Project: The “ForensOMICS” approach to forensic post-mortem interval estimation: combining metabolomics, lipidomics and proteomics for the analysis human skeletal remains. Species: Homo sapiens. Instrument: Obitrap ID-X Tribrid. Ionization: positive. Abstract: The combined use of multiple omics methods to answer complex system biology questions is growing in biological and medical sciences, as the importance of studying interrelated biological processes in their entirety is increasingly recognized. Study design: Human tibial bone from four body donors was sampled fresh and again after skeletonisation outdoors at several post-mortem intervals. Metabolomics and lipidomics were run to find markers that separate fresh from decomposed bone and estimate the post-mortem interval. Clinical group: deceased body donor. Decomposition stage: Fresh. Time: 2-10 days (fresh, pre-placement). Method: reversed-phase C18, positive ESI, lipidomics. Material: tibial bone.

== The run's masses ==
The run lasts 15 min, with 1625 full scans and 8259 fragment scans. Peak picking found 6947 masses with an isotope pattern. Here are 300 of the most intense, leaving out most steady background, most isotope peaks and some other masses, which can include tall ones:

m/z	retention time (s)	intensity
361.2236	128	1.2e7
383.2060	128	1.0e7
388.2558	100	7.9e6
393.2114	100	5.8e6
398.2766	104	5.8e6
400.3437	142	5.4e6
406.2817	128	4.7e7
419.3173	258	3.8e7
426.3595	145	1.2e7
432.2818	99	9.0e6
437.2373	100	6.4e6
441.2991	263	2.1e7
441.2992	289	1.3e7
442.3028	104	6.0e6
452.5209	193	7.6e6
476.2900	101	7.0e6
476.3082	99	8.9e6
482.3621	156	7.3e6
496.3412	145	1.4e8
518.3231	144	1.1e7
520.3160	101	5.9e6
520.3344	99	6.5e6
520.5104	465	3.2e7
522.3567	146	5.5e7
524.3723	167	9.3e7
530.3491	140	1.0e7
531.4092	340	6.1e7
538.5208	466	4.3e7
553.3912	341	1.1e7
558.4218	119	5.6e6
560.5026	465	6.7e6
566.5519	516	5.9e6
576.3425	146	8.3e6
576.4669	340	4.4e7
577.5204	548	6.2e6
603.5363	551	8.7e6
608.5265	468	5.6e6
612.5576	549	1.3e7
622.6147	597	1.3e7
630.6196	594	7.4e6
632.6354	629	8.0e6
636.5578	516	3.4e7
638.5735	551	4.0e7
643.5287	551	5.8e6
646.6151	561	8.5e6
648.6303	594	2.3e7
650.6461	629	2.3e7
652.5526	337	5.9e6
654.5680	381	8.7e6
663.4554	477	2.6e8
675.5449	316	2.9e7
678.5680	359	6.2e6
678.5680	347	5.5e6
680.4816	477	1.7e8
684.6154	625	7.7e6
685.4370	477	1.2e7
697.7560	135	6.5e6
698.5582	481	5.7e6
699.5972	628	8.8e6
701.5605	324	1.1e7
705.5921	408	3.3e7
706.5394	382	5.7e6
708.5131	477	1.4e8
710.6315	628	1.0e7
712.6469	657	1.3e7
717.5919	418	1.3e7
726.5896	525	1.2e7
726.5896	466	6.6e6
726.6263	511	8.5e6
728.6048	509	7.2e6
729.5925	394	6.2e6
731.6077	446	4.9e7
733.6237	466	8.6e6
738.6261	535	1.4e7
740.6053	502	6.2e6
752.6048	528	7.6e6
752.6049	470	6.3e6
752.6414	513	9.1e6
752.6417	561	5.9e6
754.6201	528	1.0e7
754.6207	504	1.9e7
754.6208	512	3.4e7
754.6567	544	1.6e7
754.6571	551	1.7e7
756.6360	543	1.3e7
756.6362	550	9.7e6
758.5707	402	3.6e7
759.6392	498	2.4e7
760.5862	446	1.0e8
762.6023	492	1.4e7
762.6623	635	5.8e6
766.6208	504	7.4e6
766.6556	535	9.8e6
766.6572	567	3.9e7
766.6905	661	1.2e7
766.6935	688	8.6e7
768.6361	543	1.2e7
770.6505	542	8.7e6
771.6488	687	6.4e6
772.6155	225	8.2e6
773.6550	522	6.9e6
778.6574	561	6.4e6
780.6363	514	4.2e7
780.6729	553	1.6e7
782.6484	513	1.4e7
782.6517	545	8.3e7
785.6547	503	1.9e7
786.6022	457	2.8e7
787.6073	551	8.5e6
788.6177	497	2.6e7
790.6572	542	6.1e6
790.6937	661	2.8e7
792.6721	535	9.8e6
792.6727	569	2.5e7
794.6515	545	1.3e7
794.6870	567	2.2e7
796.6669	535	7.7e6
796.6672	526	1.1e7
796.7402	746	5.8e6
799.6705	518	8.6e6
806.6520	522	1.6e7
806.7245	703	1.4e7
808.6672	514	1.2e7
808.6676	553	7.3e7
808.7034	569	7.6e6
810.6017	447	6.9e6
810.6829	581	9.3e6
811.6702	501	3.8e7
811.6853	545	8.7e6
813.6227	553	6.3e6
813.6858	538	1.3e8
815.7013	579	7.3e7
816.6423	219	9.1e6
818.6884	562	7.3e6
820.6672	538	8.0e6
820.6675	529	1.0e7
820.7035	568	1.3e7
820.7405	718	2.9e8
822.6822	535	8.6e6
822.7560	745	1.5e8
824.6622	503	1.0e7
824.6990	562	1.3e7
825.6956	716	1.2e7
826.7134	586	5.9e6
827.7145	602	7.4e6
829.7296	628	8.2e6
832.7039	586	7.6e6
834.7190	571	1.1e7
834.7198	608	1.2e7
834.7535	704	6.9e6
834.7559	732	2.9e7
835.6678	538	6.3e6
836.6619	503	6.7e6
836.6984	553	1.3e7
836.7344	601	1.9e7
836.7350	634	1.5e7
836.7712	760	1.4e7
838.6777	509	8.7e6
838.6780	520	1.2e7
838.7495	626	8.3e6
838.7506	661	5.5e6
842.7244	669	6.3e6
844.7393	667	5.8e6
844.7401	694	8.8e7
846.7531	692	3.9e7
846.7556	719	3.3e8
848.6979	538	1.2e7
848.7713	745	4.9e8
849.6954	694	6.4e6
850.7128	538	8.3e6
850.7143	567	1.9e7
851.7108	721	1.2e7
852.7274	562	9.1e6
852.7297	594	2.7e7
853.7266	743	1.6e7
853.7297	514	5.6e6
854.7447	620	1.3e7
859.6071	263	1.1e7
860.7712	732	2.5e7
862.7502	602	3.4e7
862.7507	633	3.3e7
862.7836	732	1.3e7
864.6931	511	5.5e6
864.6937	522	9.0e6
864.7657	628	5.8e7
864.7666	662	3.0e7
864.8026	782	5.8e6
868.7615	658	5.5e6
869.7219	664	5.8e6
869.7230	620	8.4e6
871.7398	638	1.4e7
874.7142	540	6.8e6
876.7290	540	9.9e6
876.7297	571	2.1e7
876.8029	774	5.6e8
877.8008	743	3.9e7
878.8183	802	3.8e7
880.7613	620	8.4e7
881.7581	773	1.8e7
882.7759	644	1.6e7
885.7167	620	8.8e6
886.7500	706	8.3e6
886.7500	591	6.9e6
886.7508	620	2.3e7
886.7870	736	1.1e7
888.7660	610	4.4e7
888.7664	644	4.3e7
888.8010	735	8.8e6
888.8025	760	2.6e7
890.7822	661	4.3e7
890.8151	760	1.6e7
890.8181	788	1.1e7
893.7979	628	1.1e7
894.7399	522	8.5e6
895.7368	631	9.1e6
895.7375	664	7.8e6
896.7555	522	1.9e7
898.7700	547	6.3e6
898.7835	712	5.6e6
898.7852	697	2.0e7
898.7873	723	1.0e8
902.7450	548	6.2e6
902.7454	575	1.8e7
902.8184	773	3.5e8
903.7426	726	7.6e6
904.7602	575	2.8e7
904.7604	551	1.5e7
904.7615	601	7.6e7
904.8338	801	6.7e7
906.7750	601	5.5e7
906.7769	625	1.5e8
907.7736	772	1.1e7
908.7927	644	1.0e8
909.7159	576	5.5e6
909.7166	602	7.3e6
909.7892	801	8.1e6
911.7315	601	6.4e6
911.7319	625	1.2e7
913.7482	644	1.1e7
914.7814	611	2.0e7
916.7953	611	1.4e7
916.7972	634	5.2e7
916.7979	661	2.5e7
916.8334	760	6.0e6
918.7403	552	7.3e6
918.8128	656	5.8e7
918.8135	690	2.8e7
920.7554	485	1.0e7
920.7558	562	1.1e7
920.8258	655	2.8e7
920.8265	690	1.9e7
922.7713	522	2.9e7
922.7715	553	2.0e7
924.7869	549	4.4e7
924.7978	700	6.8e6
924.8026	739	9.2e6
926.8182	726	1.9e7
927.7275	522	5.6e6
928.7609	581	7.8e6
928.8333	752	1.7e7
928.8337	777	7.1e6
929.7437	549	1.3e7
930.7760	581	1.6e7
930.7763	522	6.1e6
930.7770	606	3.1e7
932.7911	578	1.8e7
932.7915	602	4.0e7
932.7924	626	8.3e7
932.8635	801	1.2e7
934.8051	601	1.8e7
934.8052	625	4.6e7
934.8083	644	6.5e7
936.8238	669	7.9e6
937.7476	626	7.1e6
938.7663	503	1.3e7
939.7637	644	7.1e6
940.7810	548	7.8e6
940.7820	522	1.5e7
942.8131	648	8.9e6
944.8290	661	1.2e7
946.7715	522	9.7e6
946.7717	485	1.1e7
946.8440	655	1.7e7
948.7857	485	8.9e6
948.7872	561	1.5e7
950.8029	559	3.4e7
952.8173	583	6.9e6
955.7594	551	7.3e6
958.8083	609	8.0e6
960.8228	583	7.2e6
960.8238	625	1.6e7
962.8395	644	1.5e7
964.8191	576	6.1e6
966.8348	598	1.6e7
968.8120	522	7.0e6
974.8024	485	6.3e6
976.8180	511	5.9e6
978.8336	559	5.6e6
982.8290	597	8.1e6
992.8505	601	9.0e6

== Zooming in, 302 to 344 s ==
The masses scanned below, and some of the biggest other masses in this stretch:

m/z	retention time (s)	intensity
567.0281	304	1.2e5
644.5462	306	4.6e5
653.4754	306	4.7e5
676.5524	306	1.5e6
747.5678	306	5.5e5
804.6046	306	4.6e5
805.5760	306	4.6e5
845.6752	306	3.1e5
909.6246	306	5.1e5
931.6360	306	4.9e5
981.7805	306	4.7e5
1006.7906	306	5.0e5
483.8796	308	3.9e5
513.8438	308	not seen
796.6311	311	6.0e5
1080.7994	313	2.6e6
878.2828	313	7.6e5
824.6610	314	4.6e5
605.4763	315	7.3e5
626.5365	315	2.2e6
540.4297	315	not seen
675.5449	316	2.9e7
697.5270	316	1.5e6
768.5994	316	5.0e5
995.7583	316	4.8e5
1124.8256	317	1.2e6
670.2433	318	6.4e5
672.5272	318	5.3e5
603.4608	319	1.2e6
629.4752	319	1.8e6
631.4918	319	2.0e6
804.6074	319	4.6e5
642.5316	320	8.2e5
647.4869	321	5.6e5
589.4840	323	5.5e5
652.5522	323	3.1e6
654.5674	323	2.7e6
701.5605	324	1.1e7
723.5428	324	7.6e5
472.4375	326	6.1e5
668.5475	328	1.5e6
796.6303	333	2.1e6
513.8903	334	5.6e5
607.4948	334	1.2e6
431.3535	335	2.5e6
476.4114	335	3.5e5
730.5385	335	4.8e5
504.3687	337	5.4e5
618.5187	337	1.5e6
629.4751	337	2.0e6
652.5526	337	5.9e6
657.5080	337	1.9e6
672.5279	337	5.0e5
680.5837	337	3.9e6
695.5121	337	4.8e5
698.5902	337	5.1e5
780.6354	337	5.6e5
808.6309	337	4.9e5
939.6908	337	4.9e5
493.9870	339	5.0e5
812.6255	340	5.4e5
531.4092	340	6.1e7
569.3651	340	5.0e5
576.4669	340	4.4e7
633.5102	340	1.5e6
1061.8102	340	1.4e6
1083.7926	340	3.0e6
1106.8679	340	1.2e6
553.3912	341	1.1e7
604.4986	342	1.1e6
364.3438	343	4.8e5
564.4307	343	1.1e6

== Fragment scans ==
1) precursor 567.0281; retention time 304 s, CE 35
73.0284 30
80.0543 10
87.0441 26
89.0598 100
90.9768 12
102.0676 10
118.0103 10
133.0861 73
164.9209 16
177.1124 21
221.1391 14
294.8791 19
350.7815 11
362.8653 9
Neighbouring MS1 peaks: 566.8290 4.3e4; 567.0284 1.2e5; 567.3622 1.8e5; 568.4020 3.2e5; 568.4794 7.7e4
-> Low-mass fragments fit 89.0598 C4H9O2+, 87.0441 C4H7O2+, 73.0284 C3H5O2+. No confident formula. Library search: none. The spectrum may be mixed.

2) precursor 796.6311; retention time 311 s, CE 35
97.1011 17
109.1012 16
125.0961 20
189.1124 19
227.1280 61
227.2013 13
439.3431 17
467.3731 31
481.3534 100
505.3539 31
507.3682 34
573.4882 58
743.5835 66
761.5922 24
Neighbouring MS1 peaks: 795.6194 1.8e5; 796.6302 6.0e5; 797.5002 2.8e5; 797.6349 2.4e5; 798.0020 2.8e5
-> Tentative composition C46H86NO9+.
Peak formulas, by exact mass:
  97.1011 C7H13+
  109.1012 C8H13+
  125.0961 C8H13O+
  189.1124 C9H17O4+
  227.1280 C12H19O4+
  227.2013 C14H27O2+
  439.3431 C26H47O5+
  467.3731 C28H51O5+
  481.3534 C28H49O6+
  507.3682 C30H51O6+
  573.4882 C37H65O4+
  743.5835 C46H79O7+
  761.5922 C46H81O8+

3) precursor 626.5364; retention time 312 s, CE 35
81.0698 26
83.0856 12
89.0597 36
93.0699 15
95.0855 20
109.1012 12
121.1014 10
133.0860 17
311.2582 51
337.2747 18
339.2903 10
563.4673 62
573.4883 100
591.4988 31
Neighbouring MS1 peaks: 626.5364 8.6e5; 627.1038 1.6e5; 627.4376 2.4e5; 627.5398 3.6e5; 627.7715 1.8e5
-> C37H72NO6+; most likely C37H68O6 as [M+NH4]+. No structure assigned. Confidence 0.95.
Peak formulas, by exact mass:
  81.0698 C6H9+
  83.0856 C6H11+
  93.0699 C7H9+
  95.0855 C7H11+
  109.1012 C8H13+
  121.1014 C9H13+
  311.2582 C19H35O3+
  337.2747 C21H37O3+
  339.2903 C21H39O3+
  563.4673 C35H63O5+
  573.4883 C37H65O4+
  591.4988 C37H67O5+

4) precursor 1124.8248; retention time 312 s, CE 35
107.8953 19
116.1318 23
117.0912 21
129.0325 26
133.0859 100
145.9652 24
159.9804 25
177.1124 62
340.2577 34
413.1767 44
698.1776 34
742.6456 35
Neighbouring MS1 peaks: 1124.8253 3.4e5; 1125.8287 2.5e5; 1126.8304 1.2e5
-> Low-mass fragments fit 117.0912 C6H13O2+. No confident formula. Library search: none.

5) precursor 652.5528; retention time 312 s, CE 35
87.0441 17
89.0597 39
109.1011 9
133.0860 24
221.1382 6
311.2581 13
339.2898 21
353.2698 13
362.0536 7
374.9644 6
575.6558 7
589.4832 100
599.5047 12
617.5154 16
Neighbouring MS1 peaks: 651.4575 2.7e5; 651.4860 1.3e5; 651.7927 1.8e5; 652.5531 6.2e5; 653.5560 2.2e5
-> Tentative composition C39H74NO6+. Confidence 0.71.
Peak formulas, by exact mass:
  87.0441 C4H7O2+
  109.1011 C8H13+
  311.2581 C19H35O3+
  339.2898 C21H39O3+
  353.2698 C21H37O4+
  589.4832 C37H65O5+
  599.5047 C39H67O4+
  617.5154 C39H69O5+

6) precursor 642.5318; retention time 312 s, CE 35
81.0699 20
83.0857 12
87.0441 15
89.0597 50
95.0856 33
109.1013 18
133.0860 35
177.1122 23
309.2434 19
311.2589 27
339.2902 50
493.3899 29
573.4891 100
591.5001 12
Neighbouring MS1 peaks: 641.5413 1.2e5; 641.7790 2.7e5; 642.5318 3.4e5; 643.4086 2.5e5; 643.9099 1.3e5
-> Low-mass fragments fit 109.1013 C8H13+, 95.0856 C7H11+, 89.0597 C4H9O2+, 87.0441 C4H7O2+, 83.0857 C6H11+, 81.0699 C6H9+. No confident formula. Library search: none. The spectrum may be mixed.

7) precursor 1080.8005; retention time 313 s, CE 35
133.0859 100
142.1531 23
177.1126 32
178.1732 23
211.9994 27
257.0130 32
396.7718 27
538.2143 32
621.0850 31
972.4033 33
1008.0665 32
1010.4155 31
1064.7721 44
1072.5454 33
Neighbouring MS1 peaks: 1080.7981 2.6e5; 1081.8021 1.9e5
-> Tentative composition C54H114NO19+. The call may need more than this one scan. Some main peaks are unassigned, so the spectrum may be mixed.

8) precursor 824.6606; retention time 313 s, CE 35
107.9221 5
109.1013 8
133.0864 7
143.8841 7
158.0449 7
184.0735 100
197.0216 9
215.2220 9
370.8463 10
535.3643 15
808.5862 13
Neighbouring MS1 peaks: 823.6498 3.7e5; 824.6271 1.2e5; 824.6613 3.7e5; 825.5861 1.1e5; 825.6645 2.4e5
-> Low-mass fragments fit 109.1013 C8H13+. No confident formula. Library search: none.

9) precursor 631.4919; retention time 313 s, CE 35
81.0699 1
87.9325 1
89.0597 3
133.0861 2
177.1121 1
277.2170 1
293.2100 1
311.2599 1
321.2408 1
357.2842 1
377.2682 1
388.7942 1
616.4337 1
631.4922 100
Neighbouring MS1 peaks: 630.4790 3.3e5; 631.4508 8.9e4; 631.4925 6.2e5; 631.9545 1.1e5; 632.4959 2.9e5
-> Tentative composition C37H68NaO6+.
Peak formulas, by exact mass:
  81.0699 C6H9+
  277.2170 C18H29O2+
  321.2408 C18H34NaO3+
  377.2682 C23H37O4+
  631.4922 precursor

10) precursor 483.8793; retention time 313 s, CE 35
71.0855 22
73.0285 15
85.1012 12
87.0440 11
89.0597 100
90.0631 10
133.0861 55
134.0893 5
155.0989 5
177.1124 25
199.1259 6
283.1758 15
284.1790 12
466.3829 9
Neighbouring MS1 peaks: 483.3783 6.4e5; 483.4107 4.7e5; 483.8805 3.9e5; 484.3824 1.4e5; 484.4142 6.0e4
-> Low-mass fragments fit 89.0597 C4H9O2+, 87.0440 C4H7O2+, 85.1012 C6H13+, 73.0285 C3H5O2+, 71.0855 C5H11+. No confident formula. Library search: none. The spectrum may be mixed.

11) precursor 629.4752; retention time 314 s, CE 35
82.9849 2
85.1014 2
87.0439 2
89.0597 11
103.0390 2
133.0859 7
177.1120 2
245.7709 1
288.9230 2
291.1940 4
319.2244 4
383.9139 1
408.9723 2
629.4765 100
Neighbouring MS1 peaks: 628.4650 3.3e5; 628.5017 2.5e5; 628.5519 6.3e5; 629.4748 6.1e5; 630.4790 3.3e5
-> Tentative composition C37H66NaO6+.
Peak formulas, by exact mass:
  85.1014 C6H13+
  87.0439 C4H7O2+
  103.0390 C4H7O3+
  291.1940 C16H28NaO3+
  319.2244 C18H32NaO3+
  629.4765 precursor

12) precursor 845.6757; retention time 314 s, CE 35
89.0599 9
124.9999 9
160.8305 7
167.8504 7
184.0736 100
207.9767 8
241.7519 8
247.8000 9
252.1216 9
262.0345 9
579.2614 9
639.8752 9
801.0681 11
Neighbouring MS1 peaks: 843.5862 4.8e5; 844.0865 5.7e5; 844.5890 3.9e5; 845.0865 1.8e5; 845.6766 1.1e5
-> Tentative composition C47H94N2O8P+. Confidence 0.51. The spectrum may be mixed.
Peak formulas, by exact mass:
  124.9999 C2H6O4P+
  184.0736 C5H15NO4P+

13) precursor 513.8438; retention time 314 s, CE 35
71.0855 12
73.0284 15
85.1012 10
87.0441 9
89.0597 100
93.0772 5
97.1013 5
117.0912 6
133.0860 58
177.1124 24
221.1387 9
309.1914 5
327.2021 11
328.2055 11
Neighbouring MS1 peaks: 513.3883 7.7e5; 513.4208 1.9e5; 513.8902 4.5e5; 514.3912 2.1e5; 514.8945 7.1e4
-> Low-mass fragments fit 117.0912 C6H13O2+, 89.0597 C4H9O2+, 87.0441 C4H7O2+, 85.1012 C6H13+, 73.0284 C3H5O2+, 71.0855 C5H11+. No confident formula. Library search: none.

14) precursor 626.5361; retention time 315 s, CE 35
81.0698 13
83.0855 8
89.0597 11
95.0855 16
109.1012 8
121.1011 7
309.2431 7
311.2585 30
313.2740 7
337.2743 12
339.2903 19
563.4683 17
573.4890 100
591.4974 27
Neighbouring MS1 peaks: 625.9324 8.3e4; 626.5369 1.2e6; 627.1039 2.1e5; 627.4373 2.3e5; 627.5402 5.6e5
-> C37H72NO6+; most likely C37H68O6 as [M+NH4]+. No structure assigned. Confidence 0.97.
Peak formulas, by exact mass:
  81.0698 C6H9+
  83.0855 C6H11+
  95.0855 C7H11+
  109.1012 C8H13+
  121.1011 C9H13+
  309.2431 C19H33O3+
  311.2585 C19H35O3+
  313.2740 C19H37O3+
  337.2743 C21H37O3+
  339.2903 C21H39O3+
  563.4683 C35H63O5+
  573.4890 C37H65O4+
  591.4974 C37H67O5+

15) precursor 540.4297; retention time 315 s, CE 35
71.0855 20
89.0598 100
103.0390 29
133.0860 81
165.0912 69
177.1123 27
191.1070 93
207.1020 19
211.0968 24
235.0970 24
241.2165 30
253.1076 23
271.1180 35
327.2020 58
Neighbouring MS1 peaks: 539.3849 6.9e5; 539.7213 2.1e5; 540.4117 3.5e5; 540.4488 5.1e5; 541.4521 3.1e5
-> Low-mass fragments fit 103.0390 C4H7O3+, 89.0598 C4H9O2+, 71.0855 C5H11+. No confident formula. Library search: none.

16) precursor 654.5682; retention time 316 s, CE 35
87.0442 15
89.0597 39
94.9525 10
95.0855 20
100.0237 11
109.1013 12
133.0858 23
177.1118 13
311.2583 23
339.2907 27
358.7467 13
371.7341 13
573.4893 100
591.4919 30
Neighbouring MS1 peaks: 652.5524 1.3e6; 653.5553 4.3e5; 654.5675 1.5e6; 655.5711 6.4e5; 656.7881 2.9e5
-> C39H76NO6+; most likely C39H72O6 as [M+NH4]+. No structure assigned. This scan alone may not settle the call. Confidence 0.78.
Peak formulas, by exact mass:
  87.0442 C4H7O2+
  95.0855 C7H11+
  109.1013 C8H13+
  311.2583 C19H35O3+
  339.2907 C21H39O3+
  573.4893 C37H65O4+

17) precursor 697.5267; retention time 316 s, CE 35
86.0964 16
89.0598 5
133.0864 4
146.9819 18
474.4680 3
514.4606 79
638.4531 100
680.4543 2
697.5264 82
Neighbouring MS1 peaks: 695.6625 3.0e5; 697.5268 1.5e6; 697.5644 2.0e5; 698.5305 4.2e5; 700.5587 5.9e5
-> Lipid SM 32:1;O2 (C37H75N2O6P, [M+Na]+); chains and positions are not fixed. Confidence 0.95.
Peak formulas, by exact mass:
  86.0964 C5H12N+
  146.9819 C2H5NaO4P+
  638.4531 C34H66NNaO6P+
  697.5264 precursor

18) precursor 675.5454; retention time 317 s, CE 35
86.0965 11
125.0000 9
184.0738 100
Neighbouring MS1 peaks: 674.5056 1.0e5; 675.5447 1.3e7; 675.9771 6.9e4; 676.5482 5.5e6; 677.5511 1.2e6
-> Elutes with scan 17, and together they fit one molecule, C37H75N2O6P, as [M+Na]+ there and [M+H]+ here. So this ion is probably C37H76N2O6P+.
Peak formulas, by exact mass:
  86.0965 C5H12N+
  125.0000 C2H6O4P+
  184.0738 C5H15NO4P+

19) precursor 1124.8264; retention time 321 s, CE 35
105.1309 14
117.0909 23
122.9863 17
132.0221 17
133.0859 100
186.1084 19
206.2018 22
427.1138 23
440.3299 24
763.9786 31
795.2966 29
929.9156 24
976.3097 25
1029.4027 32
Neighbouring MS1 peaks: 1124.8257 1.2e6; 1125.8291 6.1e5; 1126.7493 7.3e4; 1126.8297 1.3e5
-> Low-mass fragments fit 117.0909 C6H13O2+. No confident formula. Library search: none.

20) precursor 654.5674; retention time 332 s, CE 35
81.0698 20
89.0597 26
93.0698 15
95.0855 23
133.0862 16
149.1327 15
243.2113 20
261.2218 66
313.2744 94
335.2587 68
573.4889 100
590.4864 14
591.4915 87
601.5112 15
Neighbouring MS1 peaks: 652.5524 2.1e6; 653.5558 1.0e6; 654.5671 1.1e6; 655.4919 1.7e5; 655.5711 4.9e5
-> C39H76NO6+; most likely C39H72O6 as [M+NH4]+. No structure assigned. Confidence 0.82.
Peak formulas, by exact mass:
  81.0698 C6H9+
  93.0698 C7H9+
  95.0855 C7H11+
  149.1327 C11H17+
  243.2113 C18H27+
  261.2218 C18H29O+
  313.2744 C19H37O3+
  335.2587 C21H35O3+
  573.4889 C37H65O4+

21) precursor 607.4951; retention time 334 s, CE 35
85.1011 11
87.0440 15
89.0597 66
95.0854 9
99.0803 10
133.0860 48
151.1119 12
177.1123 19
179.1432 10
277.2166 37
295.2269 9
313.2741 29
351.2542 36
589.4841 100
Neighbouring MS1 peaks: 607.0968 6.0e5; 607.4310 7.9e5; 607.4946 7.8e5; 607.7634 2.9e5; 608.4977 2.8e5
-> Tentative composition C37H67O6+. The spectrum may be mixed.
Peak formulas, by exact mass:
  85.1011 C6H13+
  87.0440 C4H7O2+
  95.0854 C7H11+
  99.0803 C6H11O+
  151.1119 C10H15O+
  179.1432 C12H19O+
  277.2166 C18H29O2+
  295.2269 C18H31O3+
  313.2741 C19H37O3+
  351.2542 C21H35O4+
  589.4841 C37H65O5+

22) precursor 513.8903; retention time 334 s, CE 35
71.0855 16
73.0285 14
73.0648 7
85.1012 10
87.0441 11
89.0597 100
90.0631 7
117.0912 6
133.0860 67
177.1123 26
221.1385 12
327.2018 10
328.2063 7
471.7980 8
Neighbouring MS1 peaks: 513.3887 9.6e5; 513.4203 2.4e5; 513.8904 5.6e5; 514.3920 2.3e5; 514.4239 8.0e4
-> Low-mass fragments fit 117.0912 C6H13O2+, 89.0597 C4H9O2+, 87.0441 C4H7O2+, 85.1012 C6H13+, 73.0648 C4H9O+, 73.0285 C3H5O2+, 71.0855 C5H11+. No confident formula. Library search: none. The spectrum may be mixed.

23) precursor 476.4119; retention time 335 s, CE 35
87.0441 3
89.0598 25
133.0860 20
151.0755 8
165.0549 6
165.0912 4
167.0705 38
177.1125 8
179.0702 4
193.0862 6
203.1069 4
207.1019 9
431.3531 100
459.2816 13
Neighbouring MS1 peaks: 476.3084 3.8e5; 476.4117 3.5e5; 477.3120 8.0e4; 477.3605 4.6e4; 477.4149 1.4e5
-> Neutral losses: C2H7N to 431.3531. Low-mass fragments fit 89.0598 C4H9O2+. No confident formula. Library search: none. The spectrum may be mixed.

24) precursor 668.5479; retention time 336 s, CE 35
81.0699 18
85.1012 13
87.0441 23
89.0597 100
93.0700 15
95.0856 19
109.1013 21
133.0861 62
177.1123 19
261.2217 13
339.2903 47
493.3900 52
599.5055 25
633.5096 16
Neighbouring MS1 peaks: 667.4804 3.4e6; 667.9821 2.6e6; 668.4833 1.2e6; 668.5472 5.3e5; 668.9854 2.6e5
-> Tentative composition C39H74NO7+. The spectrum may be mixed.
Peak formulas, by exact mass:
  81.0699 C6H9+
  85.1012 C6H13+
  87.0441 C4H7O2+
  93.0700 C7H9+
  95.0856 C7H11+
  109.1013 C8H13+
  261.2217 C18H29O+
  339.2903 C21H39O3+
  493.3900 C30H53O5+
  633.5096 C39H69O6+

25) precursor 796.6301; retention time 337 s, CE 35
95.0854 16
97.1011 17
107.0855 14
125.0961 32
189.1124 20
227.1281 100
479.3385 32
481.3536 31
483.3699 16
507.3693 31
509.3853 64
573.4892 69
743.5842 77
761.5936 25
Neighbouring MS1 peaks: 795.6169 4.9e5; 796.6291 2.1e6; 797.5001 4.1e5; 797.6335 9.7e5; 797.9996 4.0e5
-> Tentative composition C46H86NO9+.
Peak formulas, by exact mass:
  95.0854 C7H11+
  97.1011 C7H13+
  107.0855 C8H11+
  125.0961 C8H13O+
  189.1124 C9H17O4+
  227.1281 C12H19O4+
  479.3385 C28H47O6+
  481.3536 C28H49O6+
  483.3699 C28H51O6+
  507.3693 C30H51O6+
  509.3853 C30H53O6+
  573.4892 C37H65O4+
  743.5842 C46H79O7+
  761.5936 C46H81O8+

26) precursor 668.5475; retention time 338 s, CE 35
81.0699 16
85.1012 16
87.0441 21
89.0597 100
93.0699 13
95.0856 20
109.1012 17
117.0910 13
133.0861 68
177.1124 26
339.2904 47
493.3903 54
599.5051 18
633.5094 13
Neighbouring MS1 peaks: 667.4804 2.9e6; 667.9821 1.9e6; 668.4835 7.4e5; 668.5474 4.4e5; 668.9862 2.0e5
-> C39H74NO7+; most likely C39H70O7 as [M+NH4]+. No structure assigned. Confidence 0.78. The spectrum may be mixed.
Peak formulas, by exact mass:
  81.0699 C6H9+
  85.1012 C6H13+
  87.0441 C4H7O2+
  93.0699 C7H9+
  95.0856 C7H11+
  109.1012 C8H13+
  117.0910 C6H13O2+
  339.2904 C21H39O3+
  493.3903 C30H53O5+
  633.5094 C39H69O6+

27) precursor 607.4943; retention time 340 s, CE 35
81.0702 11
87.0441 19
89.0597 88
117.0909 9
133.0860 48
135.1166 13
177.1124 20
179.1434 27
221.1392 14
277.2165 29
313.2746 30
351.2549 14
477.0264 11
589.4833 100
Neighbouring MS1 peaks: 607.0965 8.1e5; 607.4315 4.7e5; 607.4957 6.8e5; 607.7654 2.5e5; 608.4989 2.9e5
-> Tentative composition C37H67O6+. The spectrum may be mixed.
Peak formulas, by exact mass:
  81.0702 C6H9+
  87.0441 C4H7O2+
  117.0909 C6H13O2+
  135.1166 C10H15+
  179.1434 C12H19O+
  277.2165 C18H29O2+
  313.2746 C19H37O3+
  589.4833 C37H65O5+

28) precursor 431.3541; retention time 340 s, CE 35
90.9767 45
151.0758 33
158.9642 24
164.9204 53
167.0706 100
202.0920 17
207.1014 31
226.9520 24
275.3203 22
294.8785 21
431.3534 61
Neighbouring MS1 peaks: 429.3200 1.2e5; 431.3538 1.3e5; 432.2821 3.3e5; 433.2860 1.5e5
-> Ion formula C28H47O3+; adduct and structure open. This scan alone may not settle the call.

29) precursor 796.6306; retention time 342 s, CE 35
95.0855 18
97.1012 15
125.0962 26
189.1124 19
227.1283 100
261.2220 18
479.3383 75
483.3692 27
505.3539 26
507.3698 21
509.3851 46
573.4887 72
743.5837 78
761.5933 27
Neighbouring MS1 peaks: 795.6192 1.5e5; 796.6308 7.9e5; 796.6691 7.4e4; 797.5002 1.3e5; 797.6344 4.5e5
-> Tentative composition C46H86NO9+.
Peak formulas, by exact mass:
  95.0855 C7H11+
  97.1012 C7H13+
  125.0962 C8H13O+
  189.1124 C9H17O4+
  227.1283 C12H19O4+
  261.2220 C18H29O+
  479.3383 C28H47O6+
  483.3692 C28H51O6+
  507.3698 C30H51O6+
  509.3851 C30H53O6+
  573.4887 C37H65O4+
  743.5837 C46H79O7+
  761.5933 C46H81O8+

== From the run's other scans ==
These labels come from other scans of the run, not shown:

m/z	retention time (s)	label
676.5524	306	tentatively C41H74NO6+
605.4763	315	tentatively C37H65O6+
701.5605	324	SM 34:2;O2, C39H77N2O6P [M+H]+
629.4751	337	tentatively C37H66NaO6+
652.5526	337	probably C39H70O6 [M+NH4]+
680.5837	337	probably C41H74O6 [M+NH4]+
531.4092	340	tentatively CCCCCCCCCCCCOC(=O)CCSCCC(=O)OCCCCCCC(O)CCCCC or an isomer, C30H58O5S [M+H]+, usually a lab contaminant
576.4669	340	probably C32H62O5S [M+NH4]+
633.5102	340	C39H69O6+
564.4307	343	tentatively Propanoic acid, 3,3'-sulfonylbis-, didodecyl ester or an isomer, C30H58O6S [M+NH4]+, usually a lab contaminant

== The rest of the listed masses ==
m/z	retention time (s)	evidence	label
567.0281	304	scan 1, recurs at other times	not assigned (perhaps background, or a peak's tail)
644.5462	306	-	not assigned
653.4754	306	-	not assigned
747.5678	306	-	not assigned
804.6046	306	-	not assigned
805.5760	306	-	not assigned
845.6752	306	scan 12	tentatively C47H94N2O8P+ (the spectrum may be mixed)
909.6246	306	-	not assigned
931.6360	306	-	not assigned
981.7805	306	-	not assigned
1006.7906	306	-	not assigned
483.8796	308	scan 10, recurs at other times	not assigned (perhaps background, or a peak's tail)
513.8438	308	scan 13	not assigned
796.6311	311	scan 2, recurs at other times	tentatively C46H86NO9+ (perhaps background, or a peak's tail)
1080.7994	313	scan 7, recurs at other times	tentatively C54H114NO19+ (the spectrum may be mixed) (perhaps background, or a peak's tail)
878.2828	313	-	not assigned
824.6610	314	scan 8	not assigned
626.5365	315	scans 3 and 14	probably C37H68O6 [M+NH4]+
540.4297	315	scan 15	not assigned
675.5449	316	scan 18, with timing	probably [M+H]+ of the molecule that gives 697.5270 (SM 32:1;O2)
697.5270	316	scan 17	SM 32:1;O2, C37H75N2O6P [M+Na]+
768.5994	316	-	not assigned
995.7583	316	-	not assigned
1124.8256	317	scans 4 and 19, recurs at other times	not assigned (perhaps background, or a peak's tail)
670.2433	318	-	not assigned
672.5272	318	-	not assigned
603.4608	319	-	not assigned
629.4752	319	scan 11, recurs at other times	tentatively C37H66NaO6+ (perhaps background, or a peak's tail)
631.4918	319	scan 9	tentatively C37H68NaO6+
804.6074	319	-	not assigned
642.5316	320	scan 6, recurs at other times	not assigned (perhaps background, or a peak's tail)
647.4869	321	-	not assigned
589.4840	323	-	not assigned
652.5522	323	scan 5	tentatively C39H74NO6+
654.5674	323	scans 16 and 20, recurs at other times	probably C39H72O6 [M+NH4]+ (perhaps background, or a peak's tail)
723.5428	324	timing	probably [M+Na]+ of the molecule that gives 701.5605 (SM 34:2;O2)
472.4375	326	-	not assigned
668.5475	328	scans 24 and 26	probably C39H70O7 [M+NH4]+ (the spectrum may be mixed)
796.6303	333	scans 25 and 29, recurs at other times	tentatively C46H86NO9+ (perhaps background, or a peak's tail)
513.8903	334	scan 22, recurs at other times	not assigned (perhaps background, or a peak's tail)
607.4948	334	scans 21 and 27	tentatively C37H67O6+ (the spectrum may be mixed)
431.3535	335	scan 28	probably C28H47O3+
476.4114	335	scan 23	not assigned
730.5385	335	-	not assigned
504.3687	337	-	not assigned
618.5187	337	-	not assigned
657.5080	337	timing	probably [M+Na]+ of the molecule that gives 652.5526 (C39H70O6)
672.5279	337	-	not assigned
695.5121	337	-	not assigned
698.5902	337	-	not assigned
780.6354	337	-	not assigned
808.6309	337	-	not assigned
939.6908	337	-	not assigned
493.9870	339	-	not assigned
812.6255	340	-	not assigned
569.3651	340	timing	probably [M+K]+ of the molecule that gives 531.4092 (tentatively CCCCCCCCCCCCOC(=O)CCSCCC(=O)OCCCCCCC(O)CCCCC or an isomer), usually a lab contaminant
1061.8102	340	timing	probably [2M+H]+ of the molecule that gives 531.4092 (tentatively CCCCCCCCCCCCOC(=O)CCSCCC(=O)OCCCCCCC(O)CCCCC or an isomer), usually a lab contaminant
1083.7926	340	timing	probably [2M+Na]+ of the molecule that gives 531.4092 (tentatively CCCCCCCCCCCCOC(=O)CCSCCC(=O)OCCCCCCC(O)CCCCC or an isomer), usually a lab contaminant
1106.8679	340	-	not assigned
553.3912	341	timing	probably [M+Na]+ of the molecule that gives 531.4092 (tentatively CCCCCCCCCCCCOC(=O)CCSCCC(=O)OCCCCCCC(O)CCCCC or an isomer), usually a lab contaminant
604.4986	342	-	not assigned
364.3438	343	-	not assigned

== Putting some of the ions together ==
- At 316 s, 2 masses probably come from one molecule, SM 32:1;O2 (C37H75N2O6P): 697.5270 [M+Na]+ and 675.5449 [M+H]+.
- At 324 s, 2 masses probably come from one molecule, SM 34:2;O2 (C39H77N2O6P): 701.5605 [M+H]+ and 723.5428 [M+Na]+.
- At 337 s, 2 masses probably come from one molecule, C39H70O6: 652.5526 [M+NH4]+ and 657.5080 [M+Na]+.
- At 340 s, 5 masses probably come from one molecule, tentatively CCCCCCCCCCCCOC(=O)CCSCCC(=O)OCCCCCCC(O)CCCCC or an isomer (C30H58O5S), usually a lab contaminant: 531.4092 [M+H]+, 553.3912 [M+Na]+, 569.3651 [M+K]+, 1061.8102 [2M+H]+ and 1083.7926 [2M+Na]+.